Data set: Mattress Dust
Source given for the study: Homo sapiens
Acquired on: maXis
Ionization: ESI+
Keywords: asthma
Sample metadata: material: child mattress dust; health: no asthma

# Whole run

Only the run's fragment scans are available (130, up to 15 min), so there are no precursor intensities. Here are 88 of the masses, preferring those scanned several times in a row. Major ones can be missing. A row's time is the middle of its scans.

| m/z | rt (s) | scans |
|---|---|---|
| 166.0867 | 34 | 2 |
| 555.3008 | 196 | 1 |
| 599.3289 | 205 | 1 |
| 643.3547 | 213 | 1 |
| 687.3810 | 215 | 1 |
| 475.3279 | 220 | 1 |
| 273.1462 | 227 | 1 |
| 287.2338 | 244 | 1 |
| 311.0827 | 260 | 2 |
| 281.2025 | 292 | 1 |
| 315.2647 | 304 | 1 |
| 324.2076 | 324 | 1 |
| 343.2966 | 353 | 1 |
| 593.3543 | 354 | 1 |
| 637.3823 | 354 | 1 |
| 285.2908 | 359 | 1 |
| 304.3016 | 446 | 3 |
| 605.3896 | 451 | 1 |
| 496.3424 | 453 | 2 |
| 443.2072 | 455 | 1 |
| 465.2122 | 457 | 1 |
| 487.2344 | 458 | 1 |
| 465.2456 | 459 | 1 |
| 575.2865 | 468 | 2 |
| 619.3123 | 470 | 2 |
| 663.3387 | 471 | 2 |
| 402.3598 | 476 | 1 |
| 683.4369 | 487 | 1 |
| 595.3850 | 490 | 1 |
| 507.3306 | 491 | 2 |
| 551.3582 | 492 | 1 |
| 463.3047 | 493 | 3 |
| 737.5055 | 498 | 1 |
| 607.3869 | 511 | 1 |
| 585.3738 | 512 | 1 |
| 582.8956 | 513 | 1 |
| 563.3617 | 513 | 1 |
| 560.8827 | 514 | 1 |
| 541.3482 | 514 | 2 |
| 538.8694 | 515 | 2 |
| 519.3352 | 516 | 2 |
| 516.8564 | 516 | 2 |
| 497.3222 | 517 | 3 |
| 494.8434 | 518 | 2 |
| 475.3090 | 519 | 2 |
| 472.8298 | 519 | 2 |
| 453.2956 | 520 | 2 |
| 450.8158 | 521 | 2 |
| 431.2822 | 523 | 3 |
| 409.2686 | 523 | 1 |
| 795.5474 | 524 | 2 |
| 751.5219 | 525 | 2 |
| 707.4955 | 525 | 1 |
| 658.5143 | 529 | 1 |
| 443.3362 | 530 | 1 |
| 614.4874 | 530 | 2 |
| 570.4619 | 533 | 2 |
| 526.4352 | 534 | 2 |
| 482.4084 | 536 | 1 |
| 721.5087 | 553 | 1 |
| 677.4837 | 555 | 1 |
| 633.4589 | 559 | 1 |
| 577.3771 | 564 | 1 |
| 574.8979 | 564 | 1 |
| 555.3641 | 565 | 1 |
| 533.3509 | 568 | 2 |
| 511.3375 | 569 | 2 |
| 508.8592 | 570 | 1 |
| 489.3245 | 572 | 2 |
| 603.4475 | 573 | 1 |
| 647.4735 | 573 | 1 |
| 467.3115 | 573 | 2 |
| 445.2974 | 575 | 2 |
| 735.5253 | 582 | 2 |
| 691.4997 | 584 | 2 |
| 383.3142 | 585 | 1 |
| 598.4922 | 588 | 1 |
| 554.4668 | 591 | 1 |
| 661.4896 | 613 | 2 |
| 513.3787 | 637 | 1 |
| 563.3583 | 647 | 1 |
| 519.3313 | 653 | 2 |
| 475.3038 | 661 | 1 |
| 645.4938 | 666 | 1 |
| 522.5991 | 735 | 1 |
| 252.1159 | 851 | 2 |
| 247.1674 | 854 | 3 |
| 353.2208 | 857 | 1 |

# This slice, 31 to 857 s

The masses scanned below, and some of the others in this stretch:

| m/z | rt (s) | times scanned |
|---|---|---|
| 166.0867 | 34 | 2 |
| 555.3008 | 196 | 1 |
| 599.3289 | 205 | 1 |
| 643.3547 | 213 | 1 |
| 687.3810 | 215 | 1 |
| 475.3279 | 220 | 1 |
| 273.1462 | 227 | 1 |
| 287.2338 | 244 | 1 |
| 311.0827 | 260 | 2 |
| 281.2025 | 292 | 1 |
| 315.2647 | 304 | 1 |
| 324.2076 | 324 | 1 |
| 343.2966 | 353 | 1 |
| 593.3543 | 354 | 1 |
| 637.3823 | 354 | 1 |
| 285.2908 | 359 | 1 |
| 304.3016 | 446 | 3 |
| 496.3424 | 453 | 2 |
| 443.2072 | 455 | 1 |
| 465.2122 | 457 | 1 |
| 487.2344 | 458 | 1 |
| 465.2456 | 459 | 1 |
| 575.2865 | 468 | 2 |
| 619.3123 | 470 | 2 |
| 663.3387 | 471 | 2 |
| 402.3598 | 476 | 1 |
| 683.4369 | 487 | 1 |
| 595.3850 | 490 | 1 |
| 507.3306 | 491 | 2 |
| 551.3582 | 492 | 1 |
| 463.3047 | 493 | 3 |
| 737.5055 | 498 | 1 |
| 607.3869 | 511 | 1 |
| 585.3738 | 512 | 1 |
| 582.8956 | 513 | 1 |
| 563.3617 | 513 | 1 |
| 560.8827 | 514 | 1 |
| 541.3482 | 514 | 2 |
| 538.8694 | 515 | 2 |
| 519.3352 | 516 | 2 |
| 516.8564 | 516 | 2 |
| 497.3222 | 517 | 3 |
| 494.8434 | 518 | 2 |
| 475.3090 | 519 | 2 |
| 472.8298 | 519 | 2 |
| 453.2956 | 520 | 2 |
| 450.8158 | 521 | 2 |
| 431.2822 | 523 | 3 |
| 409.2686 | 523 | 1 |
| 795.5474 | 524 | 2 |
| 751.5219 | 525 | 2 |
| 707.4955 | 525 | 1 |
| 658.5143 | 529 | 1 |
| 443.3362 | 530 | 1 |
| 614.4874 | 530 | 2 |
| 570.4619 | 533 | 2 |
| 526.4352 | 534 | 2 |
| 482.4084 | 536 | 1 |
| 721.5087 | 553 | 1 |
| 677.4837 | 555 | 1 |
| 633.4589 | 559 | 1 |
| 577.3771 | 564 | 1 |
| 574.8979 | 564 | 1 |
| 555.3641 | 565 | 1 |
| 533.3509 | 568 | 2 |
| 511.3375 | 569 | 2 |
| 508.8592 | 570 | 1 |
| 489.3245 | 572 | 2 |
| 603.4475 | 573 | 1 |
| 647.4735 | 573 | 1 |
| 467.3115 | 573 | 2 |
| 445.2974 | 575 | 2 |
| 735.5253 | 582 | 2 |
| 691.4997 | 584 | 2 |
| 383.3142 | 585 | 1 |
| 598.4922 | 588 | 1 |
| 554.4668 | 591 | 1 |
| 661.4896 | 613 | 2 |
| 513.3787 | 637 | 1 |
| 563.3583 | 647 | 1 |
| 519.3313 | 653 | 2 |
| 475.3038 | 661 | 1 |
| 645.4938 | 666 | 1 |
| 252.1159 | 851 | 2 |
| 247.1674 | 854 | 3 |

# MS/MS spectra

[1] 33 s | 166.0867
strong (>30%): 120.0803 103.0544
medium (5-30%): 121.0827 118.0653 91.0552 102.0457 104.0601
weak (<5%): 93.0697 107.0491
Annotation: Putatively Phenylalanine (C9H11NO2, [M+H]+): NC(Cc1ccccc1)C(=O)O. Class: Organic acids and derivatives / Carboxylic acids and derivatives.
Peak formulas, by exact mass: 91.0552: C7H7+ benzyl/tropylium; 93.0697: C7H9+ from *Cc1ccccc1; 103.0544: C8H7+ (CH5NO2 lost); 107.0491: C7H7O+ (C2H5NO lost); 118.0653: C8H8N+ (CH4O2 lost); 120.0803: C8H10N+ phenylalanine immonium

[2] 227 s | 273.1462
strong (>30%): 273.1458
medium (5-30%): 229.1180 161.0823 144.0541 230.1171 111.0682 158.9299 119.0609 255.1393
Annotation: [M+H]+ of C13H16N6O; best candidate, uncertain: 6-morpholin-4-yl-2-N-phenyl-1,3,5-triazine-2,4-diamine, Nc1nc(Nc2ccccc2)nc(N2CCOCC2)n1. Likely class: Triazines. A better scan would help confirm this.
Ranked candidates for C13H16N6O [M+H]+: 6-morpholin-4-yl-2-N-phenyl-1,3,5-triazine-2,4-diamine, Nc1nc(Nc2ccccc2)nc(N2CCOCC2)n1, p=69%; other, p=31%
Peak formulas, by exact mass: 119.0609: C7H7N2+; 144.0541: C8H6N3+; 161.0823: C8H9N4+; 229.1180: C11H13N6+ (C2H4O lost); 273.1458: C13H17N6O+ precursor

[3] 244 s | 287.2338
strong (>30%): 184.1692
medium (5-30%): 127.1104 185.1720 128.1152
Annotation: Likely carboxymethyl-dimethyl-[3-(octanoylamino)propyl]azanium, CCCCCCCC(=O)NCCC[N+](C)(C)CC(=O)[O-] (C15H30N2O3, [M+H]+).
Ranked candidates for C15H30N2O3 [M+H]+: carboxymethyl-dimethyl-[3-(octanoylamino)propyl]azanium, CCCCCCCC(=O)NCCC[N+](C)(C)CC(=O)[O-], p=82%; other, p=18%
Peak formulas, by exact mass: 127.1104: C8H15O+ from *C(=O)CCCCCCC; 184.1692: C11H22NO+ from *CCCNC(=O)CCCCCCC

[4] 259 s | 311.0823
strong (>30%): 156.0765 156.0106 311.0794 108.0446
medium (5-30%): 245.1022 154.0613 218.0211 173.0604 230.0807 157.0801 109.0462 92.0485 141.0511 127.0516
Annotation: Likely Sulfadimethoxine, COc1cc(NS(=O)(=O)c2ccc(N)cc2)nc(OC)n1 (C12H14N4O4S, [M+H]+). Likely class: Benzene and substituted derivatives.
Ranked candidates for C12H14N4O4S [M+H]+: Sulfadimethoxine, COc1cc(NS(=O)(=O)c2ccc(N)cc2)nc(OC)n1, p=78%; sulphamoprine, COc1cc(OC)nc(NS(=O)(=O)c2ccc(N)cc2)n1, p=9%; Sulfadoxine, COc1ncnc(NS(=O)(=O)c2ccc(N)cc2)c1OC, p=5%; other, p=8%
Peak formulas, by exact mass: 92.0485: C6H6N+ from *c1ccc(N)cc1; 108.0446: C6H6NO+; 127.0516: C5H7N2O2+; 154.0613: C6H8N3O2+ from *Nc1cc(OC)nc(OC)n1; 156.0106: C6H6NO2S+ from *S(=O)(=O)c1ccc(N)cc1; 156.0765: C6H10N3O2+ from *Nc1cc(OC)nc(OC)n1; 245.1022: C12H13N4O2+ (H2O2S lost); 311.0794: C12H15N4O4S+ precursor

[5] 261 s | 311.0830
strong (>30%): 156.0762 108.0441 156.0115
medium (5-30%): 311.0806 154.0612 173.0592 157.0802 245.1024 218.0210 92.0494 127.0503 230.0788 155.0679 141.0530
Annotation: Likely Sulfadimethoxine, COc1cc(NS(=O)(=O)c2ccc(N)cc2)nc(OC)n1 (C12H14N4O4S, [M+H]+). Likely class: Benzene and substituted derivatives. A better scan would help confirm this.
Ranked candidates for C12H14N4O4S [M+H]+: Sulfadimethoxine, COc1cc(NS(=O)(=O)c2ccc(N)cc2)nc(OC)n1, p=73%; sulphamoprine, COc1cc(OC)nc(NS(=O)(=O)c2ccc(N)cc2)n1, p=8%; Sulfadoxine, COc1ncnc(NS(=O)(=O)c2ccc(N)cc2)c1OC, p=5%; other, p=14%
Peak formulas, by exact mass: 92.0494: C6H6N+ from *c1ccc(N)cc1; 108.0441: C6H6NO+; 127.0503: C5H7N2O2+; 154.0612: C6H8N3O2+ from *Nc1cc(OC)nc(OC)n1; 156.0115: C6H6NO2S+ from *S(=O)(=O)c1ccc(N)cc1; 156.0762: C6H10N3O2+ from *Nc1cc(OC)nc(OC)n1; 245.1024: C12H13N4O2+ (H2O2S lost); 311.0806: C12H15N4O4S+ precursor

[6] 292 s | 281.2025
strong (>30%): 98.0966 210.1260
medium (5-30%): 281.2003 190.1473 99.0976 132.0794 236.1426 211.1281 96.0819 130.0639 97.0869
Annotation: C19H25N2+; most likely C19H24N2 as [M+H]+. No structure assigned.
Ranked candidates for C19H24N2 [M+H]+: N-(2-benzylphenyl)-1-methylpiperidin-4-amine, CN1CCC(Nc2ccccc2Cc2ccccc2)CC1, p=27%; Bamipine, CN1CCC(N(Cc2ccccc2)c2ccccc2)CC1, p=26%; other, p=47%
Peak formulas, by exact mass: 96.0819: C6H10N+; 98.0966: C6H12N+; 130.0639: C9H8N+; 132.0794: C9H10N+; 210.1260: C15H16N+ (C4H9N lost); 236.1426: C17H18N+ (C2H7N lost); 281.2003: C19H25N2+ precursor

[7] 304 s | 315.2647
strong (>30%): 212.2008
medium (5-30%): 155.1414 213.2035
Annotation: [M+H]+ of C17H34N2O3; best candidate, uncertain: 2-[3-(decanoylamino)propyl-dimethylazaniumyl]acetate, CCCCCCCCCC(=O)NCCC[N+](C)(C)CC(=O)[O-].
Ranked candidates for C17H34N2O3 [M+H]+: 2-[3-(decanoylamino)propyl-dimethylazaniumyl]acetate, CCCCCCCCCC(=O)NCCC[N+](C)(C)CC(=O)[O-], p=54%; other, p=46%
Peak formulas, by exact mass: 155.1414: C10H19O+; 212.2008: C13H26NO+

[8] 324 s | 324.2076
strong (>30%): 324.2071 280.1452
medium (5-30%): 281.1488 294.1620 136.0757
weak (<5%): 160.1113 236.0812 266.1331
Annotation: Best ion formula, uncertain: C20H26N3O+.
Peak formulas, by exact mass: 136.0757: C8H10NO+; 160.1113: C11H14N+; 280.1452: C17H18N3O+ (C3H8 lost); 294.1620: C18H20N3O+ (C2H6 lost); 324.2071: C20H26N3O+ precursor

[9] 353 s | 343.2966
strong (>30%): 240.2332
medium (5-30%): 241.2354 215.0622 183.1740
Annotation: The ion is C19H39N2O3+. Likely class: Carboxylic acids and derivatives.
Peak formulas, by exact mass: 183.1740: C12H23O+; 240.2332: C15H30NO+

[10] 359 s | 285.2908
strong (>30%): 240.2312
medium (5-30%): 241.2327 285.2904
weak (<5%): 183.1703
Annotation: Likely N-[3-(Dimethylamino)propyl]dodecanamide, CCCCCCCCCCCC(=O)NCCCN(C)C or a close isomer (C17H36N2O, [M+H]+). Likely class: Fatty Acyls.
Peak formulas, by exact mass: 240.2312: C15H30NO+ (C2H7N lost); 285.2904: C17H37N2O+ precursor

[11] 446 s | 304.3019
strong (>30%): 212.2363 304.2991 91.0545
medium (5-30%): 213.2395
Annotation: [M]+ of C21H38N: Benzododecinium, CCCCCCCCCCCC[N+](C)(C)Cc1ccccc1, or an isomer much like it. Likely class: Benzene and substituted derivatives.
Peak formulas, by exact mass: 91.0545: C7H7+; 212.2363: C14H30N+ (C7H8 lost); 304.2991: C21H38N+ precursor

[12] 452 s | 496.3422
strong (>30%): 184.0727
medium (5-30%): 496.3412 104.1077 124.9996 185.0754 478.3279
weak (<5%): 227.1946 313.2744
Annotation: LPC 16:0, C24H50NO7P, [M+H]+; lysophosphatidylcholine by its class-specific fragments.
Peak formulas, by exact mass: 104.1077: C5H14NO+; 124.9996: C2H6O4P+; 184.0727: C5H15NO4P+; 313.2744: C19H37O3+; 478.3279: C24H49NO6P+ (H2O lost); 496.3412: C24H51NO7P+ precursor

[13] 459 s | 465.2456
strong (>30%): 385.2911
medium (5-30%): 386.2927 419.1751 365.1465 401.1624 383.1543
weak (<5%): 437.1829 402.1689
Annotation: Tentatively CCCCCCCCCCCCOCCOCCOCCOCCOS(=O)(=O)O or a related isomer (C20H42O8S, [M+Na]+).
Peak formulas, by exact mass: 385.2911: C20H42NaO5+ (SO3 lost)

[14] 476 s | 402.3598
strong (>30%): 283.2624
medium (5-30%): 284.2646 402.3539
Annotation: Likely 2-hexadecanoyloxyethyl-bis(2-hydroxyethyl)-methylazanium, CCCCCCCCCCCCCCCC(=O)OCC[N+](C)(CCO)CCO or a close isomer (C23H48NO4, [M]+).
Peak formulas, by exact mass: 283.2624: C18H35O2+; 402.3539: C23H48NO4+ precursor

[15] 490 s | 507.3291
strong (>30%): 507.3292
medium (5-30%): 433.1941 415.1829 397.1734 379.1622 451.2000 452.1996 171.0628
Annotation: Best ion formula, uncertain: C29H47O7+. A better scan would help confirm this.

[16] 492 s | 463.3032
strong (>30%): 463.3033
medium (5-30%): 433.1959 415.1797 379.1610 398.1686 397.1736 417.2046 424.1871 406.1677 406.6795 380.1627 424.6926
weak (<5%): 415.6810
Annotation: Best ion formula, uncertain: C25H44NaO6+. This ion alone may not settle the call.

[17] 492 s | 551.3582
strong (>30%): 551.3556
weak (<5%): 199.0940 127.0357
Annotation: C29H52NaO8+; most likely C29H52O8 as [M+Na]+. No structure assigned. Likely class: Benzene and substituted derivatives. A better scan would help confirm this.
Ranked candidates for C29H52O8 [M+Na]+: CCCCCCC(C)(C)c1ccc(OCCOCCOCCOCCOCCOCCOCCO)cc1, p=43%; CCC(C)(C)CC(C)(C)c1ccc(OCCOCCOCCOCCOCCOCCOCCO)cc1 (in silico), p=3%; other, p=54%
Peak formulas, by exact mass: 127.0357: C4H8NaO3+; 551.3556: C29H52NaO8+ precursor

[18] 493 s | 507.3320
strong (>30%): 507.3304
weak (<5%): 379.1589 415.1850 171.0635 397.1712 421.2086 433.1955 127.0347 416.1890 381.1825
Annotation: The ion is C29H47O7+. A better scan would help confirm this.

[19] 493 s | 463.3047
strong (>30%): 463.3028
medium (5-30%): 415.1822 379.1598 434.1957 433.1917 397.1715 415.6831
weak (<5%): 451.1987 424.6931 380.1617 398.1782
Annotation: Best ion formula, uncertain: C25H44NaO6+. This ion alone may not settle the call.

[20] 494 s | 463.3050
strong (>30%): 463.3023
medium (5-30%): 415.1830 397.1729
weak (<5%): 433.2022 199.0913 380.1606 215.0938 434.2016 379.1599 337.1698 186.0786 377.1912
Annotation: Best ion formula, uncertain: C25H44NaO6+. This ion alone may not settle the call.

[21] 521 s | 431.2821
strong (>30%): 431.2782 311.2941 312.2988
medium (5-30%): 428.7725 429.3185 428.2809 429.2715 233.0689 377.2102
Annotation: Best ion formula, uncertain: C26H39O5+. A better scan would help confirm this.

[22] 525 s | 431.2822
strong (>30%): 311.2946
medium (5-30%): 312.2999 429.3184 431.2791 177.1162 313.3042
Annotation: Best ion formula, uncertain: C26H39O5+. A better scan would help confirm this.

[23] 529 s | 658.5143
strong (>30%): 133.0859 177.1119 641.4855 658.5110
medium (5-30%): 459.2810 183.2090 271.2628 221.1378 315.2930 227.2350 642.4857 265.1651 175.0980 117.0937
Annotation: Tentatively C13-Alcohol-10-ethoxylate, CCCCCCCCCCCCCOCCOCCOCCOCCOCCOCCOCCOCCOCCOCCO or a related isomer (C33H68O11, [M+NH4]+). Likely class: Organooxygen compounds.
Ranked candidates for C33H68O11 [M+NH4]+: C13-Alcohol-10-ethoxylate, CCCCCCCCCCCCCOCCOCCOCCOCCOCCOCCOCCOCCOCCOCCO, p=41%; CC(C)CCCCCCCCCCOCCOCCOCCOCCOCCOCCOCCOCCOCCOCCO, p=4%; other, p=55%
Peak formulas, by exact mass: 133.0859: C6H13O3+; 175.0980: C8H15O4+; 177.1119: C8H17O4+; 183.2090: C13H27+; 221.1378: C10H21O5+; 227.2350: C15H31O+; 265.1651: C12H25O6+; 271.2628: C17H35O2+; 459.2810: C20H43O11+; 641.4855: C33H69O11+ (NH3 lost); 642.4857: C32H68NO11+ (CH4 lost); 658.5110: C33H72NO11+ precursor

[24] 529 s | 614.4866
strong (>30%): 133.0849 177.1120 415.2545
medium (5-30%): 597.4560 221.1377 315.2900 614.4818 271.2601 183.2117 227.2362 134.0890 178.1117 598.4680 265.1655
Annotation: Tentatively CCCCCCCCCCCCCOCCOCCOCCOCCOCCOCCOCCOCCOCCO or a related isomer (C31H64O10, [M+NH4]+). Likely class: Organooxygen compounds.
Ranked candidates for C31H64O10 [M+NH4]+: CCCCCCCCCCCCCOCCOCCOCCOCCOCCOCCOCCOCCOCCO, p=37%; CC(C)CCCCCCCCCCOCCOCCOCCOCCOCCOCCOCCOCCOCCO, p=6%; CCCCCCCCCCC(C)COCCOCCOCCOCCOCCOCCOCCOCCOCCO, p=4%; other, p=53%
Peak formulas, by exact mass: 133.0849: C6H13O3+; 177.1120: C8H17O4+; 183.2117: C13H27+; 221.1377: C10H21O5+; 227.2362: C15H31O+; 265.1655: C12H25O6+; 271.2601: C17H35O2+; 315.2900: C19H39O3+; 415.2545: C18H39O10+; 597.4560: C31H65O10+ (NH3 lost); 614.4818: C31H68NO10+ precursor

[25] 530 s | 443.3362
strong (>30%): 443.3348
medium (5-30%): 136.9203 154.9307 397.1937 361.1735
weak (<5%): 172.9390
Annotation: Best ion formula, uncertain: C23H48NaO6+. This ion alone may not settle the call.

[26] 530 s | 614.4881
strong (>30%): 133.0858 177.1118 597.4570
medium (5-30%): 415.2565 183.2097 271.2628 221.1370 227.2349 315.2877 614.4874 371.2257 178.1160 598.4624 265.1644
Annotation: Tentatively CCCCCCCCCCCCCOCCOCCOCCOCCOCCOCCOCCOCCOCCO or a related isomer (C31H64O10, [M+NH4]+). Likely class: Organooxygen compounds.
Ranked candidates for C31H64O10 [M+NH4]+: CCCCCCCCCCCCCOCCOCCOCCOCCOCCOCCOCCOCCOCCO, p=37%; CC(C)CCCCCCCCCCOCCOCCOCCOCCOCCOCCOCCOCCOCCO, p=6%; CCCCCCCCCCC(C)COCCOCCOCCOCCOCCOCCOCCOCCOCCO, p=4%; other, p=53%
Peak formulas, by exact mass: 133.0858: C6H13O3+; 177.1118: C8H17O4+; 183.2097: C13H27+; 221.1370: C10H21O5+; 227.2349: C15H31O+; 265.1644: C12H25O6+; 271.2628: C17H35O2+; 315.2877: C19H39O3+; 371.2257: C16H35O9+; 415.2565: C18H39O10+; 597.4570: C31H65O10+ (NH3 lost); 614.4874: C31H68NO10+ precursor

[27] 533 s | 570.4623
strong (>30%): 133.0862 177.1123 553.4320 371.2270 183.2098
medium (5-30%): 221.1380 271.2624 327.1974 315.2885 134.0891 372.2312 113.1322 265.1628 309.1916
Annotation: C29H64NO9+; most likely C29H60O9 as [M+NH4]+. No structure assigned. Likely class: Organooxygen compounds.
Ranked candidates for C29H60O9 [M+NH4]+: CCCCCCCCCCCCCOCCOCCOCCOCCOCCOCCOCCOCCO, p=33%; CC(C)CCCCCCCCCCOCCOCCOCCOCCOCCOCCOCCOCCO, p=7%; other, p=60%
Peak formulas, by exact mass: 113.1322: C8H17+; 133.0862: C6H13O3+; 177.1123: C8H17O4+; 183.2098: C13H27+; 221.1380: C10H21O5+; 265.1628: C12H25O6+; 271.2624: C17H35O2+; 309.1916: C14H29O7+; 327.1974: C14H31O8+; 371.2270: C16H35O9+; 553.4320: C29H61O9+ (NH3 lost)

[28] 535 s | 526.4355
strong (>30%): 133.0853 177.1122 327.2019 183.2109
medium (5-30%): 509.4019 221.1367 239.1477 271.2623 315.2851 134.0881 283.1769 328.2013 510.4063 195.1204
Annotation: C27H60NO8+; most likely C27H56O8 as [M+NH4]+. No structure assigned. Likely class: Organooxygen compounds.
Ranked candidates for C27H56O8 [M+NH4]+: CCCCCCCCCCCCCOCCOCCOCCOCCOCCOCCOCCO, p=17%; CCCCCCCCCCCC(C)OCCOCCOCCOCCOCCOCCOCCO (in silico), p=9%; other, p=74%
Peak formulas, by exact mass: 183.2109: C13H27+; 195.1204: C8H19O5+; 239.1477: C10H23O6+; 271.2623: C17H35O2+; 283.1769: C12H27O7+; 327.2019: C14H31O8+; 509.4019: C27H57O8+ (NH3 lost)

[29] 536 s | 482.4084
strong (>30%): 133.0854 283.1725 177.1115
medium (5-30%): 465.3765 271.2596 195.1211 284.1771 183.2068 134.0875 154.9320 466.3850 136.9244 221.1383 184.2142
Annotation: C25H56NO7+; most likely C25H52O7 as [M+NH4]+. No structure assigned.
Ranked candidates for C25H52O7 [M+NH4]+: CCCCCCCCCCCCCOCCOCCOCCOCCOCCOCCO, p=24%; CCCCCCCCCCCC(C)OCCOCCOCCOCCOCCOCCO (in silico), p=8%; other, p=68%
Peak formulas, by exact mass: 195.1211: C8H19O5+; 283.1725: C12H27O7+; 465.3765: C25H53O7+ (NH3 lost)

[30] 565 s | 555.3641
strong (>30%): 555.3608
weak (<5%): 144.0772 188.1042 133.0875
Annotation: C32H52NaO6+; most likely C32H52O6 as [M+Na]+. No structure assigned. A better scan would help confirm this.

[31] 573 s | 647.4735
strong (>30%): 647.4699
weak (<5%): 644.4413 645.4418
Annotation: Best ion formula, uncertain: C33H68NaO10+. This ion alone may not settle the call.

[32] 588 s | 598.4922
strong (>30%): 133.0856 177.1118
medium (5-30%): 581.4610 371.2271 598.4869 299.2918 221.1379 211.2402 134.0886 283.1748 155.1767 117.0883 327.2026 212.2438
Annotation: Tentatively CCCCCCCCCCCCCCCOCCOCCOCCOCCOCCOCCOCCOCCO or a related isomer (C31H64O9, [M+NH4]+). Likely class: Organooxygen compounds.
Ranked candidates for C31H64O9 [M+NH4]+: CCCCCCCCCCCCCCCOCCOCCOCCOCCOCCOCCOCCOCCO, p=41%; other, p=59%
Peak formulas, by exact mass: 211.2402: C15H31+; 283.1748: C12H27O7+; 299.2918: C19H39O2+; 327.2026: C14H31O8+; 371.2271: C16H35O9+; 581.4610: C31H65O9+ (NH3 lost); 598.4869: C31H68NO9+ precursor

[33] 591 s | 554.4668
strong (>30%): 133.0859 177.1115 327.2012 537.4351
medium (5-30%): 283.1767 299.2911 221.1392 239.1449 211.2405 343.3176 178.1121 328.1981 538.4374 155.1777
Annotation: Tentatively CCCCCCCCCCCCCCCOCCOCCOCCOCCOCCOCCOCCO or a related isomer (C29H60O8, [M+NH4]+). Likely class: Organooxygen compounds.
Peak formulas, by exact mass: 155.1777: C11H23+; 211.2405: C15H31+; 283.1767: C12H27O7+; 299.2911: C19H39O2+; 327.2012: C14H31O8+; 328.1981: C13H30NO8+; 537.4351: C29H61O8+ (NH3 lost)

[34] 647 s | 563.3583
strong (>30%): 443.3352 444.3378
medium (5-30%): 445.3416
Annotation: Best ion formula, uncertain: C30H52NaO8+.
Ranked candidates for C30H52O8 [M+Na]+: CCCCCCCCCCCCCOCCOCCOCCOCCOCCOC(=O)c1ccccc1O (in silico), p=14%; other, p=86%

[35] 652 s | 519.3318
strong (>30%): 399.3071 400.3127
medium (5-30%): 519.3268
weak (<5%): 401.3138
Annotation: C28H48NaO7+; most likely C28H48O7 as [M+Na]+. No structure assigned.
Ranked candidates for C28H48O7 [M+Na]+: CCCCCCCCCCCCCOCCOCCOCCOCCOC(=O)c1ccccc1O (in silico), p=12%; other, p=88%

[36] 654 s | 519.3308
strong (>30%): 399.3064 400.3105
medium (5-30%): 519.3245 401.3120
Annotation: C28H48NaO7+; most likely C28H48O7 as [M+Na]+. No structure assigned.
Ranked candidates for C28H48O7 [M+Na]+: CCCCCCCCCCCCCOCCOCCOCCOCCOC(=O)c1ccccc1O (in silico), p=12%; other, p=88%

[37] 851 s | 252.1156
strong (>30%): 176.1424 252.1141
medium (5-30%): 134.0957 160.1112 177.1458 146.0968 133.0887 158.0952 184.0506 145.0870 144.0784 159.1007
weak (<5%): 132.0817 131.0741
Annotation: Formula candidates: C12H18N3OS+ 0.25; C14H19ClNO+ 0.10. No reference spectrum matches.

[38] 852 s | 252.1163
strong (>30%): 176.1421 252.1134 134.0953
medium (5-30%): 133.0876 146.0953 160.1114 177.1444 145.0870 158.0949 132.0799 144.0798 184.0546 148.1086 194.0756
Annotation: Formula candidates: C12H18N3OS+ 0.27. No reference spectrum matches.

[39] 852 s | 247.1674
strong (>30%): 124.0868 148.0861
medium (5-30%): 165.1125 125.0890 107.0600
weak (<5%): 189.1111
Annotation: Best ion formula, uncertain: C12H19N6+.
Peak formulas, by exact mass: 107.0600: C6H7N2+; 124.0868: C6H10N3+; 148.0861: C8H10N3+ (C4H9N3 lost); 165.1125: C8H13N4+ (C4H6N2 lost)

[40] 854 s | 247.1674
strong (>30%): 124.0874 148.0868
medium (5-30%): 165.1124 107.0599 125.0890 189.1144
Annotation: Best ion formula, uncertain: C12H19N6+.
Peak formulas, by exact mass: 107.0599: C6H7N2+; 124.0874: C6H10N3+; 148.0868: C8H10N3+ (C4H9N3 lost); 165.1124: C8H13N4+ (C4H6N2 lost); 189.1144: C10H13N4+ (C2H6N2 lost)

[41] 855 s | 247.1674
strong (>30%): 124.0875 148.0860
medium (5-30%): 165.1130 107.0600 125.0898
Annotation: Best ion formula, uncertain: C12H19N6+.
Peak formulas, by exact mass: 107.0600: C6H7N2+; 124.0875: C6H10N3+; 148.0860: C8H10N3+ (C4H9N3 lost); 165.1130: C8H13N4+ (C4H6N2 lost)

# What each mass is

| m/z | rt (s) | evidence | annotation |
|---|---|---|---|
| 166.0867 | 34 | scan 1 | putatively Phenylalanine, C9H11NO2 [M+H]+ |
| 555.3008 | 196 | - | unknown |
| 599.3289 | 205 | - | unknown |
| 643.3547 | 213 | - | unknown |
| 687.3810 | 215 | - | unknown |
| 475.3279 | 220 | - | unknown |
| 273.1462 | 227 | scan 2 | tentatively 6-morpholin-4-yl-2-N-phenyl-1,3,5-triazine-2,4-diamine, C13H16N6O [M+H]+ |
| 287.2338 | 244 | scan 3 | likely carboxymethyl-dimethyl-[3-(octanoylamino)propyl]azanium, C15H30N2O3 [M+H]+, usually a lab contaminant |
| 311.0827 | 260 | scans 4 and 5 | likely Sulfadimethoxine, C12H14N4O4S [M+H]+, often an added standard |
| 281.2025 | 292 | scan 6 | probably C19H24N2 [M+H]+ |
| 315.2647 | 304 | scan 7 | tentatively 2-[3-(decanoylamino)propyl-dimethylazaniumyl]acetate, C17H34N2O3 [M+H]+, usually a lab contaminant |
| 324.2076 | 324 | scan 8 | tentatively C20H26N3O+ |
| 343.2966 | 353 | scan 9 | C19H39N2O3+ |
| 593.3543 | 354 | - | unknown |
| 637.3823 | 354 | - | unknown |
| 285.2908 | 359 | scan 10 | likely N-[3-(Dimethylamino)propyl]dodecanamide or an isomer, C17H36N2O [M+H]+, usually a lab contaminant |
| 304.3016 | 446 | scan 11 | Benzododecinium or an isomer, C21H38N [M]+, usually a lab contaminant |
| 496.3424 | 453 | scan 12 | LPC 16:0, C24H50NO7P [M+H]+ |
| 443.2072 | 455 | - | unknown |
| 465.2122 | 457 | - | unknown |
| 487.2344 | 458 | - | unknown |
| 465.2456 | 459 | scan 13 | tentatively CCCCCCCCCCCCOCCOCCOCCOCCOS(=O)(=O)O or an isomer, C20H42O8S [M+Na]+, usually a lab contaminant |
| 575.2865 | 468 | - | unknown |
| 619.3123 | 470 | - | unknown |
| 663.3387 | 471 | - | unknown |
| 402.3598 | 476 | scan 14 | likely 2-hexadecanoyloxyethyl-bis(2-hydroxyethyl)-methylazanium or an isomer, C23H48NO4 [M]+, usually a lab contaminant |
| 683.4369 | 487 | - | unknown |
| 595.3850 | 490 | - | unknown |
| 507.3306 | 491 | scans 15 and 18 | tentatively C29H47O7+ |
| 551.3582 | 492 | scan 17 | probably C29H52O8 [M+Na]+ |
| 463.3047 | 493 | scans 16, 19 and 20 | tentatively C25H44NaO6+ |
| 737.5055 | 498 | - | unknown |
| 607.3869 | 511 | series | probably an ethoxylated polymer, one of a series with steps of C2H4O |
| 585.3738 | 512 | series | probably an ethoxylated polymer, one of a series with steps of C2H4O |
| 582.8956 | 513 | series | probably an ethoxylated polymer, one of a series with steps of C2H4O |
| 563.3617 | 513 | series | probably an ethoxylated polymer, one of a series with steps of C2H4O |
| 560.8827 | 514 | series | probably an ethoxylated polymer, one of a series with steps of C2H4O |
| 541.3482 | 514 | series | probably an ethoxylated polymer, one of a series with steps of C2H4O |
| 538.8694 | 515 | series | probably an ethoxylated polymer, one of a series with steps of C2H4O |
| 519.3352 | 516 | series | probably an ethoxylated polymer, one of a series with steps of C2H4O |
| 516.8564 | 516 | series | probably an ethoxylated polymer, one of a series with steps of C2H4O |
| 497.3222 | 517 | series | probably an ethoxylated polymer, one of a series with steps of C2H4O |
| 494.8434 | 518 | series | probably an ethoxylated polymer, one of a series with steps of C2H4O |
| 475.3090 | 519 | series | probably an ethoxylated polymer, one of a series with steps of C2H4O |
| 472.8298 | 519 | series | probably an ethoxylated polymer, one of a series with steps of C2H4O |
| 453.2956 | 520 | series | probably an ethoxylated polymer, one of a series with steps of C2H4O |
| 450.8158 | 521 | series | probably an ethoxylated polymer, one of a series with steps of C2H4O |
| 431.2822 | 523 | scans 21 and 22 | tentatively C26H39O5+, in a PEG-type series, so probably a contaminant |
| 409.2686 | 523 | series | probably an ethoxylated polymer, one of a series with steps of C2H4O |
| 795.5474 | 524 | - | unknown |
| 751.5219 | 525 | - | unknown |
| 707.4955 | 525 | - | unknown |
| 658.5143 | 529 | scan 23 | tentatively C13-Alcohol-10-ethoxylate or an isomer, C33H68O11 [M+NH4]+, usually a lab contaminant |
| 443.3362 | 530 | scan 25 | tentatively C23H48NaO6+ |
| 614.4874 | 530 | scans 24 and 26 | tentatively CCCCCCCCCCCCCOCCOCCOCCOCCOCCOCCOCCOCCOCCO or an isomer, C31H64O10 [M+NH4]+, usually a lab contaminant |
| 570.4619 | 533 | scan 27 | probably C29H60O9 [M+NH4]+, in a PEG-type series, so probably a contaminant |
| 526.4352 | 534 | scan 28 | probably C27H56O8 [M+NH4]+, in a PEG-type series, so probably a contaminant |
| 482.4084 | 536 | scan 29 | probably C25H52O7 [M+NH4]+, in a PEG-type series, so probably a contaminant |
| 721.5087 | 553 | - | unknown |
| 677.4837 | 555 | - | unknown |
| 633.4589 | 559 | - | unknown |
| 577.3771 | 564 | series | probably an ethoxylated polymer, one of a series with steps of C2H4O |
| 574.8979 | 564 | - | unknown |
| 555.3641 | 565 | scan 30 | probably C32H52O6 [M+Na]+, in a PEG-type series, so probably a contaminant |
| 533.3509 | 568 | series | probably an ethoxylated polymer, one of a series with steps of C2H4O |
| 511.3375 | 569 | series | probably an ethoxylated polymer, one of a series with steps of C2H4O |
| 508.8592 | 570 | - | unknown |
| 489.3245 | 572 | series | probably an ethoxylated polymer, one of a series with steps of C2H4O |
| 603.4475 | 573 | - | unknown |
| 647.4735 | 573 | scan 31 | tentatively C33H68NaO10+ |
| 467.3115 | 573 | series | probably an ethoxylated polymer, one of a series with steps of C2H4O |
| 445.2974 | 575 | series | probably an ethoxylated polymer, one of a series with steps of C2H4O |
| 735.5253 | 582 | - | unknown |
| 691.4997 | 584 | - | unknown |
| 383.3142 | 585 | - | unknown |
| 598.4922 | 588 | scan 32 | tentatively CCCCCCCCCCCCCCCOCCOCCOCCOCCOCCOCCOCCOCCO or an isomer, C31H64O9 [M+NH4]+, usually a lab contaminant |
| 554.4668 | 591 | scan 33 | tentatively CCCCCCCCCCCCCCCOCCOCCOCCOCCOCCOCCOCCO or an isomer, C29H60O8 [M+NH4]+, usually a lab contaminant |
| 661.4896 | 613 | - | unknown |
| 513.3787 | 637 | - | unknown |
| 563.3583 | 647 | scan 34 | tentatively C30H52NaO8+ |
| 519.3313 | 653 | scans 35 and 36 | probably C28H48O7 [M+Na]+ |
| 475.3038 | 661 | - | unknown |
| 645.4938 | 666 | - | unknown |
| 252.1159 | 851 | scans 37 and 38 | unknown |
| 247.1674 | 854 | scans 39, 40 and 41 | tentatively C12H19N6+ |